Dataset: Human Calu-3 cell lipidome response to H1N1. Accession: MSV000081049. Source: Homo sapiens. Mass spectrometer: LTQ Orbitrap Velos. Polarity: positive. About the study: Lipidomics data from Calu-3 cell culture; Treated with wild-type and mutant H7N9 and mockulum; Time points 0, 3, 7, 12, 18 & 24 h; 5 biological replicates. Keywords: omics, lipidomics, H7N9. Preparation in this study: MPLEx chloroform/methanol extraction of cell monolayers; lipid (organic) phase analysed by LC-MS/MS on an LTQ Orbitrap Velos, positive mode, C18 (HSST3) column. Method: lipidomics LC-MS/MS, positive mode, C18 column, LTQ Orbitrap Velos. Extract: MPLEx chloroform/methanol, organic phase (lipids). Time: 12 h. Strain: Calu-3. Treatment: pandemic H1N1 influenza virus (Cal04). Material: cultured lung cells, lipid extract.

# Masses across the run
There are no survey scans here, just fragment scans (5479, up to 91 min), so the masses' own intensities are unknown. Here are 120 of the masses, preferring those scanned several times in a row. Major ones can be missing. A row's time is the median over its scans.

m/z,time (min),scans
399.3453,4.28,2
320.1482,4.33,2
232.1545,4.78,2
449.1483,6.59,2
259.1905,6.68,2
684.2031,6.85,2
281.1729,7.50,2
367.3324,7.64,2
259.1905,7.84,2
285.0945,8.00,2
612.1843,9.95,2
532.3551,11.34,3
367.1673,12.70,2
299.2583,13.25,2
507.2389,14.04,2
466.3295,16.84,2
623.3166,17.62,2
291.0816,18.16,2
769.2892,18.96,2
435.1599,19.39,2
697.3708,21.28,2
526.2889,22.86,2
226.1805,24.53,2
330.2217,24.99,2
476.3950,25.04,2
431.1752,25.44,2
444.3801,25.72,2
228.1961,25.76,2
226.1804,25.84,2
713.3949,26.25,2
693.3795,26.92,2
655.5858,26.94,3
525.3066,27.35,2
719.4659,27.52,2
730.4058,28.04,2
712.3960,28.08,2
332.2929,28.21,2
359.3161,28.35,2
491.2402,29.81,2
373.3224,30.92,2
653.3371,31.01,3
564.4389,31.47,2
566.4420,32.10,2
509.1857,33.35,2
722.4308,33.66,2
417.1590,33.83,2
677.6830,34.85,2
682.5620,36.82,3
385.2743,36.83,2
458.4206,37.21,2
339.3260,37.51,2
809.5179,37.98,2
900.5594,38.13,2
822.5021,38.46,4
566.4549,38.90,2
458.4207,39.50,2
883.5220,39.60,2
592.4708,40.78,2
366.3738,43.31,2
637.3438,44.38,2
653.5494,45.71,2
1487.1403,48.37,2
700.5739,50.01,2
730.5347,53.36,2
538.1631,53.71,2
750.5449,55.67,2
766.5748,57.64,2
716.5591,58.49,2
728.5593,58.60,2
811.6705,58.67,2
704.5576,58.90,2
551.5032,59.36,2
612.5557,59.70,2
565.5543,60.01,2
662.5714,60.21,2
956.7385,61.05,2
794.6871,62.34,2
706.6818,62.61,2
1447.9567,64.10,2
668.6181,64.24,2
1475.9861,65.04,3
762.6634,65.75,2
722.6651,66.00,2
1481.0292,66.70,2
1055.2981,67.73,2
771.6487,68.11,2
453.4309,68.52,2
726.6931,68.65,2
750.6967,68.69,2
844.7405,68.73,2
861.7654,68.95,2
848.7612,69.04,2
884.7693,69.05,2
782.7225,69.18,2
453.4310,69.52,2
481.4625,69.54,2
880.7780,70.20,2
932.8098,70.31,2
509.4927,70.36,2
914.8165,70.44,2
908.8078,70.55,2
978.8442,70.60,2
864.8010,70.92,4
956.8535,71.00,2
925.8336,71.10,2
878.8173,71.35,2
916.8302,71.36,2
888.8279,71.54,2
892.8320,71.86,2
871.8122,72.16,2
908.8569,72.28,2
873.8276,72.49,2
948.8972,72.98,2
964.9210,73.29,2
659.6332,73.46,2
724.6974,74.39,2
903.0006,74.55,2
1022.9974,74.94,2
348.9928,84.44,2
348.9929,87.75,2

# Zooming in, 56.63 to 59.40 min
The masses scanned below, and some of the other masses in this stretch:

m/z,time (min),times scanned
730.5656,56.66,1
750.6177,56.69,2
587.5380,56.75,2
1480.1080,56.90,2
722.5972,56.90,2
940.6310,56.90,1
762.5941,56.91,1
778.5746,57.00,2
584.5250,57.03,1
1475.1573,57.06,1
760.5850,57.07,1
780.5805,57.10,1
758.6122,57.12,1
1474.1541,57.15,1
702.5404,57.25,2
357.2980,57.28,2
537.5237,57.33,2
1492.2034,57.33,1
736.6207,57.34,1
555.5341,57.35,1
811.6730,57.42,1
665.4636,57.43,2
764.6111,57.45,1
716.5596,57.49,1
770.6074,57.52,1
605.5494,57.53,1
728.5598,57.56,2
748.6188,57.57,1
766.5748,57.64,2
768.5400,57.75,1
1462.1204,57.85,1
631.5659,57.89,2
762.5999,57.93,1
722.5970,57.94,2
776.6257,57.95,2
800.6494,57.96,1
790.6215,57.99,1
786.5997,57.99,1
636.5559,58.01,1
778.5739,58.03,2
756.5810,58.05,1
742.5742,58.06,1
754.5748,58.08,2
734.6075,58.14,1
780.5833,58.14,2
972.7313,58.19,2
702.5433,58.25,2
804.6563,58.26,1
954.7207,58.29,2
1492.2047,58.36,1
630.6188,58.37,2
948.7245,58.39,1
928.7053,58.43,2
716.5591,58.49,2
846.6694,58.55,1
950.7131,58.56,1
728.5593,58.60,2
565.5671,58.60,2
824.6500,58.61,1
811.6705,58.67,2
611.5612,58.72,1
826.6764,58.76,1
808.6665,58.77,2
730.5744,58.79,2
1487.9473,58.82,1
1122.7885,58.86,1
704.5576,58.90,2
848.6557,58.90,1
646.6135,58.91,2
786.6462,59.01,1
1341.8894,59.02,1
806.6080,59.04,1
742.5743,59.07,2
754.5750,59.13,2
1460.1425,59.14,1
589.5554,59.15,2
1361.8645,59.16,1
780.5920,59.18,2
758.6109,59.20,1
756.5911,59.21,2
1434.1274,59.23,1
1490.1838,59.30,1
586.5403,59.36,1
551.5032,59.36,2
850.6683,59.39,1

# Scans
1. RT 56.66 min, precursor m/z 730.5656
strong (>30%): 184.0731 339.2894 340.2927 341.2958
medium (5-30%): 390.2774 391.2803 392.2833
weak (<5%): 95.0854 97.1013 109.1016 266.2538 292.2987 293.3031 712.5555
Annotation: Tentative composition C41H79NO7P+. The selected precursor is its M+2 isotope peak.

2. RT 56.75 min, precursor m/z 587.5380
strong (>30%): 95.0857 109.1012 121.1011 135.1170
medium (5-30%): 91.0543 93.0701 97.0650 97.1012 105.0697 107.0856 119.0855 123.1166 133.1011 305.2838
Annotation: Tentative composition C39H71O3+.
Annotated peaks:
- 91.0543 = C7H7+
- 93.0701 = C7H9+
- 95.0857 = C7H11+
- 97.0650 = C6H9O+
- 97.1012 = C7H13+
- 105.0697 = C8H9+
- 107.0856 = C8H11+
- 109.1012 = C8H13+
- 119.0855 = C9H11+
- 121.1011 = C9H13+
- 123.1166 = C9H15+
- 133.1011 = C10H13+
- 135.1170 = C10H15+
- 305.2838 = C21H37O+

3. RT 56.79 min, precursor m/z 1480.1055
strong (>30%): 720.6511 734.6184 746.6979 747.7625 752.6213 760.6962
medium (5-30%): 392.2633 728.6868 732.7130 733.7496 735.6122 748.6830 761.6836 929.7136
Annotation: Tentative composition C84H157N2O14P2+. This ion alone may not settle the call. Much of the strong signal is not assigned to this ion.

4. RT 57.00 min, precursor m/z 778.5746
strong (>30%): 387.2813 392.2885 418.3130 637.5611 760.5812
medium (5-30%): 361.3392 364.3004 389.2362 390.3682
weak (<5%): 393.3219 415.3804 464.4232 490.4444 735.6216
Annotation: Tentative composition C45H81NO7P+.

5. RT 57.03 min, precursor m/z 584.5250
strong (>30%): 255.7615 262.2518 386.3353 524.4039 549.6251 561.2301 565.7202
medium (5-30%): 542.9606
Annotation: Tentative composition C35H70NO5+.

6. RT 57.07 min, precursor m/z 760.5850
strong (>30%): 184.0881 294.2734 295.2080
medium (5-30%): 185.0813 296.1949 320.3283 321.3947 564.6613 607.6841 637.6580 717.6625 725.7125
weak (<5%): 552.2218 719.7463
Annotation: Ion formula C42H83NO8P+; adduct and structure open.

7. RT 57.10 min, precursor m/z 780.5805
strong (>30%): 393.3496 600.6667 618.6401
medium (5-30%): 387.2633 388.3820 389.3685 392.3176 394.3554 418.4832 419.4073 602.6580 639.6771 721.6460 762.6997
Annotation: Tentative composition C45H81NO7P+. The selected precursor is its M+2 isotope peak.

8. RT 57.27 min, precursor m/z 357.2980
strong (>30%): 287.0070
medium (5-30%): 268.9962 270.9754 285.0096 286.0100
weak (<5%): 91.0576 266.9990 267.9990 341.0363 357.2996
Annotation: Likely formula C21H40O4 ([M+H]+, ion C21H41O4+). Much of the strong signal is not assigned to this ion.

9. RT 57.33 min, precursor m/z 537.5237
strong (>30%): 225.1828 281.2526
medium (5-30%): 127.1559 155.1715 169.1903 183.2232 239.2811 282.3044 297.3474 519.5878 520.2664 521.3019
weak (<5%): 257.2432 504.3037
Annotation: Tentative composition C35H69O3+. This ion alone may not settle the call. Much of the strong signal is not assigned to this ion.

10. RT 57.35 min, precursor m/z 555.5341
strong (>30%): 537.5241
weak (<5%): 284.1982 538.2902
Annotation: Ion formula C35H71O4+; adduct and structure open.
Annotated peaks:
- 537.5241 = C35H69O3+ loss of H2O

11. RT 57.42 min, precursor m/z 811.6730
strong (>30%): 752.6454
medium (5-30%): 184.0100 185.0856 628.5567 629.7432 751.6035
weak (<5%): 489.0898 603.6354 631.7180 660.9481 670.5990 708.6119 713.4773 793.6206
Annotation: Tentatively the lipid SM 42:3;O2 (C47H91N2O6P, [M+H]+). A better scan would help confirm this.
Annotated peaks:
- 751.6035 = C45H84O6P+ loss of C2H8N2

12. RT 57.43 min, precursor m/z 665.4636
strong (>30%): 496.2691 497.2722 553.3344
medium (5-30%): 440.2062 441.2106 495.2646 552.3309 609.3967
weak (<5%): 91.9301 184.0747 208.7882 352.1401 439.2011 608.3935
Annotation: Ranked ion formulas (unconfirmed): C38H65O9+ 0.46.

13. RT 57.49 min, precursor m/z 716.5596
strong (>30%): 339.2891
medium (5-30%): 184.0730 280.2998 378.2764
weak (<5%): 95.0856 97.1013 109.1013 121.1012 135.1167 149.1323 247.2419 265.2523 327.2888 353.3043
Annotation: Likely formula C40H78NO7P ([M+H]+, ion C40H79NO7P+). Likely class: Glycerophospholipids.
Annotated peaks:
- 95.0856 = C7H11+
- 184.0730 = C5H15NO4P+
- 280.2998 = C19H38N+
- 339.2891 = C21H39O3+
- 378.2764 = C19H41NO4P+

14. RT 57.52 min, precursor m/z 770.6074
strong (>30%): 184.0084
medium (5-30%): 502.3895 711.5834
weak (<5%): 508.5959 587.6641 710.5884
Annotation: Tentative composition C44H85NO7P+.

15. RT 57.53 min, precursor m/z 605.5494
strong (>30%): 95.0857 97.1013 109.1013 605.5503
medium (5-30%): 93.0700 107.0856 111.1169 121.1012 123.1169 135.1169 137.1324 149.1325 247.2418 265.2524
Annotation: Likely formula C39H74O5 ([M+H-H2O]+, ion C39H73O4+). Likely class: Glycerolipids.
Annotated peaks:
- 93.0700 = C7H9+
- 95.0857 = C7H11+
- 97.1013 = C7H13+
- 107.0856 = C8H11+
- 109.1013 = C8H13+
- 111.1169 = C8H15+
- 121.1012 = C9H13+
- 123.1169 = C9H15+
- 135.1169 = C10H15+
- 137.1324 = C10H17+
- 149.1325 = C11H17+
- 247.2418 = C18H31+
- 265.2524 = C18H33O+
- 605.5503 = C39H73O4+ precursor

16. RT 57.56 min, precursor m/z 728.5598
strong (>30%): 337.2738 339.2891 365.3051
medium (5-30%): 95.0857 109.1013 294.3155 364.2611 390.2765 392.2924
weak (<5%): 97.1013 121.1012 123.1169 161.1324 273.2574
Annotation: Likely formula C41H78NO7P ([M+H]+, ion C41H79NO7P+).
Annotated peaks:
- 95.0857 = C7H11+
- 109.1013 = C8H13+
- 121.1012 = C9H13+
- 273.2574 = C20H33+
- 294.3155 = C20H40N+
- 337.2738 = C21H37O3+
- 339.2891 = C21H39O3+
- 364.2611 = C18H39NO4P+
- 365.3051 = C23H41O3+
- 390.2765 = C20H41NO4P+
- 392.2924 = C20H43NO4P+

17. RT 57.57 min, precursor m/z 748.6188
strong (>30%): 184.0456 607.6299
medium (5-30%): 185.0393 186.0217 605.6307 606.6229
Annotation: Tentative composition C42H87NO7P+. A better scan would help confirm this.

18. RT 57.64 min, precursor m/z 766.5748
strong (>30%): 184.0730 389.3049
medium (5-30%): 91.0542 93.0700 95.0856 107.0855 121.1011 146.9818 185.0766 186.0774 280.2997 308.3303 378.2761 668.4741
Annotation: Ion formula C44H81NO7P+; adduct and structure open.
Annotated peaks:
- 91.0542 = C7H7+
- 93.0700 = C7H9+
- 95.0856 = C7H11+
- 107.0855 = C8H11+
- 121.1011 = C9H13+
- 184.0730 = C5H15NO4P+
- 280.2997 = C19H38N+
- 308.3303 = C21H42N+
- 378.2761 = C19H41NO4P+
- 389.3049 = C25H41O3+

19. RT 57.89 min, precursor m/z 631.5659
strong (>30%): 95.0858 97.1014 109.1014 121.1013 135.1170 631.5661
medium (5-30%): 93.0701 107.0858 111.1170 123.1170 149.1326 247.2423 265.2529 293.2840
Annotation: Tentative composition C41H75O4+.
Annotated peaks:
- 93.0701 = C7H9+
- 95.0858 = C7H11+
- 97.1014 = C7H13+
- 107.0858 = C8H11+
- 109.1014 = C8H13+
- 111.1170 = C8H15+
- 121.1013 = C9H13+
- 123.1170 = C9H15+
- 135.1170 = C10H15+
- 149.1326 = C11H17+
- 247.2423 = C18H31+
- 265.2529 = C18H33O+
- 293.2840 = C20H37O+
- 631.5661 = C41H75O4+ precursor

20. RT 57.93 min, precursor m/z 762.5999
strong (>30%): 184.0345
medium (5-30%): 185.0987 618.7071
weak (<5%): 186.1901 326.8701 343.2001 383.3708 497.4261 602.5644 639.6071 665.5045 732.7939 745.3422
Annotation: Tentative composition C42H85NO8P+. A better scan would help confirm this.

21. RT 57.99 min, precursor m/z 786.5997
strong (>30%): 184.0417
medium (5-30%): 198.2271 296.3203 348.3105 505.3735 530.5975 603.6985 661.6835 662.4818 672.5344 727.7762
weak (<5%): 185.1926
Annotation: Tentative composition C44H85NO8P+. Much of the strong signal is not assigned to this ion.

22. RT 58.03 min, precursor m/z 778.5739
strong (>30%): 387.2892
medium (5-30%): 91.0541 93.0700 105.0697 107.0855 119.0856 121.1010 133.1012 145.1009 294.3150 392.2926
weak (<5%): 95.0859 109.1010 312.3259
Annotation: Ion formula C45H81NO7P+; adduct and structure open. Likely class: Glycerophospholipids.
Annotated peaks:
- 91.0541 = C7H7+
- 93.0700 = C7H9+
- 95.0859 = C7H11+
- 105.0697 = C8H9+
- 107.0855 = C8H11+
- 109.1010 = C8H13+
- 119.0856 = C9H11+
- 121.1010 = C9H13+
- 133.1012 = C10H13+
- 145.1009 = C11H13+
- 294.3150 = C20H40N+
- 387.2892 = C25H39O3+

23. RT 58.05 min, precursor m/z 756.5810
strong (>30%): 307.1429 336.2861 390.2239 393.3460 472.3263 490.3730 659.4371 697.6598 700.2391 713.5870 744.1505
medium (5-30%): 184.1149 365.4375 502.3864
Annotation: Ion formula C43H81NO7P+; adduct and structure open. The selected precursor is its M+2 isotope peak.

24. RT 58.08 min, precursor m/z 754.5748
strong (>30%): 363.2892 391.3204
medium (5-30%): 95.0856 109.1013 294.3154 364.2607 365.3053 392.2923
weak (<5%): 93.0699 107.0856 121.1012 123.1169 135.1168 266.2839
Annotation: Ion formula C43H81NO7P+; adduct and structure open. Likely class: Glycerophospholipids.
Annotated peaks:
- 93.0699 = C7H9+
- 95.0856 = C7H11+
- 107.0856 = C8H11+
- 109.1013 = C8H13+
- 121.1012 = C9H13+
- 135.1168 = C10H15+
- 266.2839 = C18H36N+
- 294.3154 = C20H40N+
- 363.2892 = C23H39O3+
- 364.2607 = C18H39NO4P+
- 365.3053 = C23H41O3+
- 391.3204 = C25H43O3+
- 392.2923 = C20H43NO4P+

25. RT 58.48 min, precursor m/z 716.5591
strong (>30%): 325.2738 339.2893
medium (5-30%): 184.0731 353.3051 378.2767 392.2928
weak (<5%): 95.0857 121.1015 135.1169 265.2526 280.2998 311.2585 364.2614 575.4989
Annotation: Likely formula C40H78NO7P ([M+H]+, ion C40H79NO7P+).
Annotated peaks:
- 184.0731 = C5H15NO4P+
- 325.2738 = C20H37O3+
- 339.2893 = C21H39O3+
- 353.3051 = C22H41O3+
- 378.2767 = C19H41NO4P+

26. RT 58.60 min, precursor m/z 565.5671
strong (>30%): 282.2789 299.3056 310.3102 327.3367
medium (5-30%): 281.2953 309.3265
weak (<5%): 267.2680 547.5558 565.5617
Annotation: Ion formula C36H73N2O2+; adduct and structure open. Likely class: Fatty Acyls.
Annotated peaks:
- 281.2953 = C18H37N2+
- 282.2789 = C18H36NO+
- 299.3056 = C18H39N2O+
- 309.3265 = C20H41N2+
- 310.3102 = C20H40NO+
- 327.3367 = C20H43N2O+
- 565.5617 = C36H73N2O2+ precursor

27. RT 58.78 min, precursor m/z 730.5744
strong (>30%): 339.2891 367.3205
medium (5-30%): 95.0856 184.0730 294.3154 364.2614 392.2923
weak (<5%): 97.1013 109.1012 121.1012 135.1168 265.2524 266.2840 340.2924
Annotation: Ion formula C41H81NO7P+; adduct and structure open. Likely class: Glycerophospholipids.
Annotated peaks:
- 95.0856 = C7H11+
- 97.1013 = C7H13+
- 109.1012 = C8H13+
- 121.1012 = C9H13+
- 135.1168 = C10H15+
- 184.0730 = C5H15NO4P+
- 294.3154 = C20H40N+
- 339.2891 = C21H39O3+
- 367.3205 = C23H43O3+
- 392.2923 = C20H43NO4P+

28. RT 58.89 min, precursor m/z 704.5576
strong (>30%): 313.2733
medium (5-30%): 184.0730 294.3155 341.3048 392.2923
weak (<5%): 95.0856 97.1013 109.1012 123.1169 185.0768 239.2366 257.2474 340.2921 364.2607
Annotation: PE O-34:1, C39H78NO7P, [M+H]+ (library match).
Annotated peaks:
- 95.0856 = C7H11+
- 97.1013 = C7H13+
- 109.1012 = C8H13+
- 123.1169 = C9H15+
- 184.0730 = C5H15NO4P+
- 239.2366 = C16H31O+
- 257.2474 = C16H33O2+
- 294.3155 = C20H40N+
- 313.2733 = C19H37O3+
- 341.3048 = C21H41O3+
- 392.2923 = C20H43NO4P+

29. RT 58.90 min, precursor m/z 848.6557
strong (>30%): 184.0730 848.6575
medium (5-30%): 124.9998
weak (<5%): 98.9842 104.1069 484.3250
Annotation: Lipid: PC O-42:6 (C50H90NO7P, [M+H]+).
Annotated peaks:
- 124.9998 = C2H6O4P+
- 184.0730 = C5H15NO4P+
- 848.6575 = C50H91NO7P+ precursor

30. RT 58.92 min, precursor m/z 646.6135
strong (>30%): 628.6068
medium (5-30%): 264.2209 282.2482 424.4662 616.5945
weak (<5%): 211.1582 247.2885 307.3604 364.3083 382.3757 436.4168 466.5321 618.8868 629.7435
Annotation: Ion formula C42H80NO3+; adduct and structure open. A better scan would help confirm this.

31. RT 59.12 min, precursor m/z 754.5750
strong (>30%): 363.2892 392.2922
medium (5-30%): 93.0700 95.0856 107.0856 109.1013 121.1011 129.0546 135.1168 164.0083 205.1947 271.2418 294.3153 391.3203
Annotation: Ion formula C43H81NO7P+; adduct and structure open. Likely class: Glycerophospholipids.
Annotated peaks:
- 93.0700 = C7H9+
- 95.0856 = C7H11+
- 107.0856 = C8H11+
- 109.1013 = C8H13+
- 121.1011 = C9H13+
- 129.0546 = C6H9O3+
- 135.1168 = C10H15+
- 205.1947 = C15H25+
- 271.2418 = C20H31+
- 294.3153 = C20H40N+
- 363.2892 = C23H39O3+
- 391.3203 = C25H43O3+
- 392.2922 = C20H43NO4P+

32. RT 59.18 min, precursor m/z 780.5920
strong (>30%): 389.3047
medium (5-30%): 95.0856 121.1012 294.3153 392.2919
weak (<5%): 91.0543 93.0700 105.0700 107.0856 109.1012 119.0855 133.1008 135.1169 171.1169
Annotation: Ion formula C45H83NO7P+; adduct and structure open. Likely class: Glycerophospholipids.
Annotated peaks:
- 95.0856 = C7H11+
- 105.0700 = C8H9+
- 121.1012 = C9H13+
- 294.3153 = C20H40N+
- 389.3047 = C25H41O3+
- 392.2919 = C20H43NO4P+

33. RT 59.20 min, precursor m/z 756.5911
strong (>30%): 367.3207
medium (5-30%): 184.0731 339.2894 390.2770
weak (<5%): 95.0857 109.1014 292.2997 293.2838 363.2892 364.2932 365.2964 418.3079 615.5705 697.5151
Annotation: Ion formula C43H83NO7P+; adduct and structure open.
Annotated peaks:
- 184.0731 = C5H15NO4P+
- 339.2894 = C21H39O3+
- 367.3207 = C23H43O3+

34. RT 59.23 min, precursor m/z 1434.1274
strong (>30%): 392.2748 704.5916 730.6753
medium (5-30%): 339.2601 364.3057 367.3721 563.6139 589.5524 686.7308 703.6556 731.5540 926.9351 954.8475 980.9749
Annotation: Tentative composition C78H160N2NaO14P2+. This ion alone may not settle the call. Much of the strong signal is not assigned to this ion.

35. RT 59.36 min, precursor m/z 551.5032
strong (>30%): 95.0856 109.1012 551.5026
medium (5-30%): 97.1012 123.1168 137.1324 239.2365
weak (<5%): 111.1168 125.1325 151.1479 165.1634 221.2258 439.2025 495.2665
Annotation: Ion formula C35H67O4+; adduct and structure open. Likely class: Glycerolipids.
Annotated peaks:
- 95.0856 = C7H11+
- 97.1012 = C7H13+
- 109.1012 = C8H13+
- 111.1168 = C8H15+
- 123.1168 = C9H15+
- 125.1325 = C9H17+
- 137.1324 = C10H17+
- 151.1479 = C11H19+
- 165.1634 = C12H21+
- 221.2258 = C16H29+
- 239.2365 = C16H31O+
- 551.5026 = C35H67O4+ precursor

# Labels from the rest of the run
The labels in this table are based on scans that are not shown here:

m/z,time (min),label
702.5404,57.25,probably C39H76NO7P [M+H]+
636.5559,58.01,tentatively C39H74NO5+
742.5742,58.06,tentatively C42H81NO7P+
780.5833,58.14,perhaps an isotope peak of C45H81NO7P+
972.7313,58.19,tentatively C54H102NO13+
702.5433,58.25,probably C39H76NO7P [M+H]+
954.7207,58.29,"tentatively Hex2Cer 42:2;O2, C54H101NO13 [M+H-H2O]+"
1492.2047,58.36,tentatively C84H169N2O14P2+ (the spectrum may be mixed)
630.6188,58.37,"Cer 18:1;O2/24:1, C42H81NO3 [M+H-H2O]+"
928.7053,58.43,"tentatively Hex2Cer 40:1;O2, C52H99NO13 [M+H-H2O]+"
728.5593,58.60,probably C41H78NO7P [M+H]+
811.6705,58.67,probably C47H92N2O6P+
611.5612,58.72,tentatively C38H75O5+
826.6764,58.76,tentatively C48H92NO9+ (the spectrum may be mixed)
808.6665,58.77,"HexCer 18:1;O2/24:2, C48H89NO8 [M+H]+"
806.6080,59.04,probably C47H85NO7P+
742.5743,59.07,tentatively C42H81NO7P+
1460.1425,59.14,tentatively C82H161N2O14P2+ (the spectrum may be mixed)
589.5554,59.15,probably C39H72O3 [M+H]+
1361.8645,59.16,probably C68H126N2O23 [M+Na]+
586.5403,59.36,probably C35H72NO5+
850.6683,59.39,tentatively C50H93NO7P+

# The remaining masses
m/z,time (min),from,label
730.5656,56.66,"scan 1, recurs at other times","perhaps an isotope peak of C41H79NO7P+ (perhaps background, or a peak's tail)"
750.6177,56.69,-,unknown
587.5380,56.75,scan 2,tentatively C39H71O3+
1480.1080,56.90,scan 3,tentatively C84H157N2O14P2+ (the spectrum may be mixed)
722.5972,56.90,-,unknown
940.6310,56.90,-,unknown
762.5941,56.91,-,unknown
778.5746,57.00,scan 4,tentatively C45H81NO7P+
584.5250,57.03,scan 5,tentatively C35H70NO5+
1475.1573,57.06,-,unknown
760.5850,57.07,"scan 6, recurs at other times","probably C42H83NO8P+ (perhaps background, or a peak's tail)"
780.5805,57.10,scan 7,perhaps an isotope peak of C45H81NO7P+
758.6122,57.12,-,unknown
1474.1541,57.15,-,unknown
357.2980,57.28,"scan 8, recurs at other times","probably C21H40O4 [M+H]+ (the spectrum may be mixed) (perhaps background, or a peak's tail)"
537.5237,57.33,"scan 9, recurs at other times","tentatively C35H69O3+ (the spectrum may be mixed) (perhaps background, or a peak's tail)"
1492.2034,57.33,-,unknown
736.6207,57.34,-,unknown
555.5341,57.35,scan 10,C35H71O4+
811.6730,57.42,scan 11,"tentatively SM 42:3;O2, C47H91N2O6P [M+H]+"
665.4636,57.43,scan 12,unknown
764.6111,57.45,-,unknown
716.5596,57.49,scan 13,probably C40H78NO7P [M+H]+
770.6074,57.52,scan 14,tentatively C44H85NO7P+
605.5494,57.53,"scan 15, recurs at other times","probably C39H74O5 [M+H-H2O]+ (perhaps background, or a peak's tail)"
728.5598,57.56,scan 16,probably C41H78NO7P [M+H]+
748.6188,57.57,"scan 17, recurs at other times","tentatively C42H87NO7P+ (perhaps background, or a peak's tail)"
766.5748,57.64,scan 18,C44H81NO7P+
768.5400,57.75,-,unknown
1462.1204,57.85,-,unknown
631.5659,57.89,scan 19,tentatively C41H75O4+
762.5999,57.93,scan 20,tentatively C42H85NO8P+
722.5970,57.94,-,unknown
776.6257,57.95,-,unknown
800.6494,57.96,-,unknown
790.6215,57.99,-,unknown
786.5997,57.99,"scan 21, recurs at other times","tentatively C44H85NO8P+ (the spectrum may be mixed) (perhaps background, or a peak's tail)"
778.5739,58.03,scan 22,C45H81NO7P+
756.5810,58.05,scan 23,perhaps an isotope peak of C43H81NO7P+
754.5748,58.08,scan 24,C43H81NO7P+
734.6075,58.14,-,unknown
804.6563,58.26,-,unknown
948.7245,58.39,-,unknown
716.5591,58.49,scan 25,probably C40H78NO7P [M+H]+
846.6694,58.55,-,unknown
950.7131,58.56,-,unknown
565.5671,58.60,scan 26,C36H73N2O2+
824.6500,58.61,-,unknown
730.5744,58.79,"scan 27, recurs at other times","C41H81NO7P+ (perhaps background, or a peak's tail)"
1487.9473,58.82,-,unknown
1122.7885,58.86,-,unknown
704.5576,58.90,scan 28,"putatively PE O-34:1, C39H78NO7P [M+H]+"
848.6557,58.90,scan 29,"PC O-42:6, C50H90NO7P [M+H]+"
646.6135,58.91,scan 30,probably C42H80NO3+
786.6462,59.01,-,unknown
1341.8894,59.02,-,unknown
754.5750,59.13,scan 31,C43H81NO7P+
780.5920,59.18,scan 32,C45H83NO7P+
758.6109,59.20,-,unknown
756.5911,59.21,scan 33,C43H83NO7P+
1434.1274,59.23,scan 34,tentatively C78H160N2NaO14P2+ (the spectrum may be mixed)
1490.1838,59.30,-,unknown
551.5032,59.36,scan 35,C35H67O4+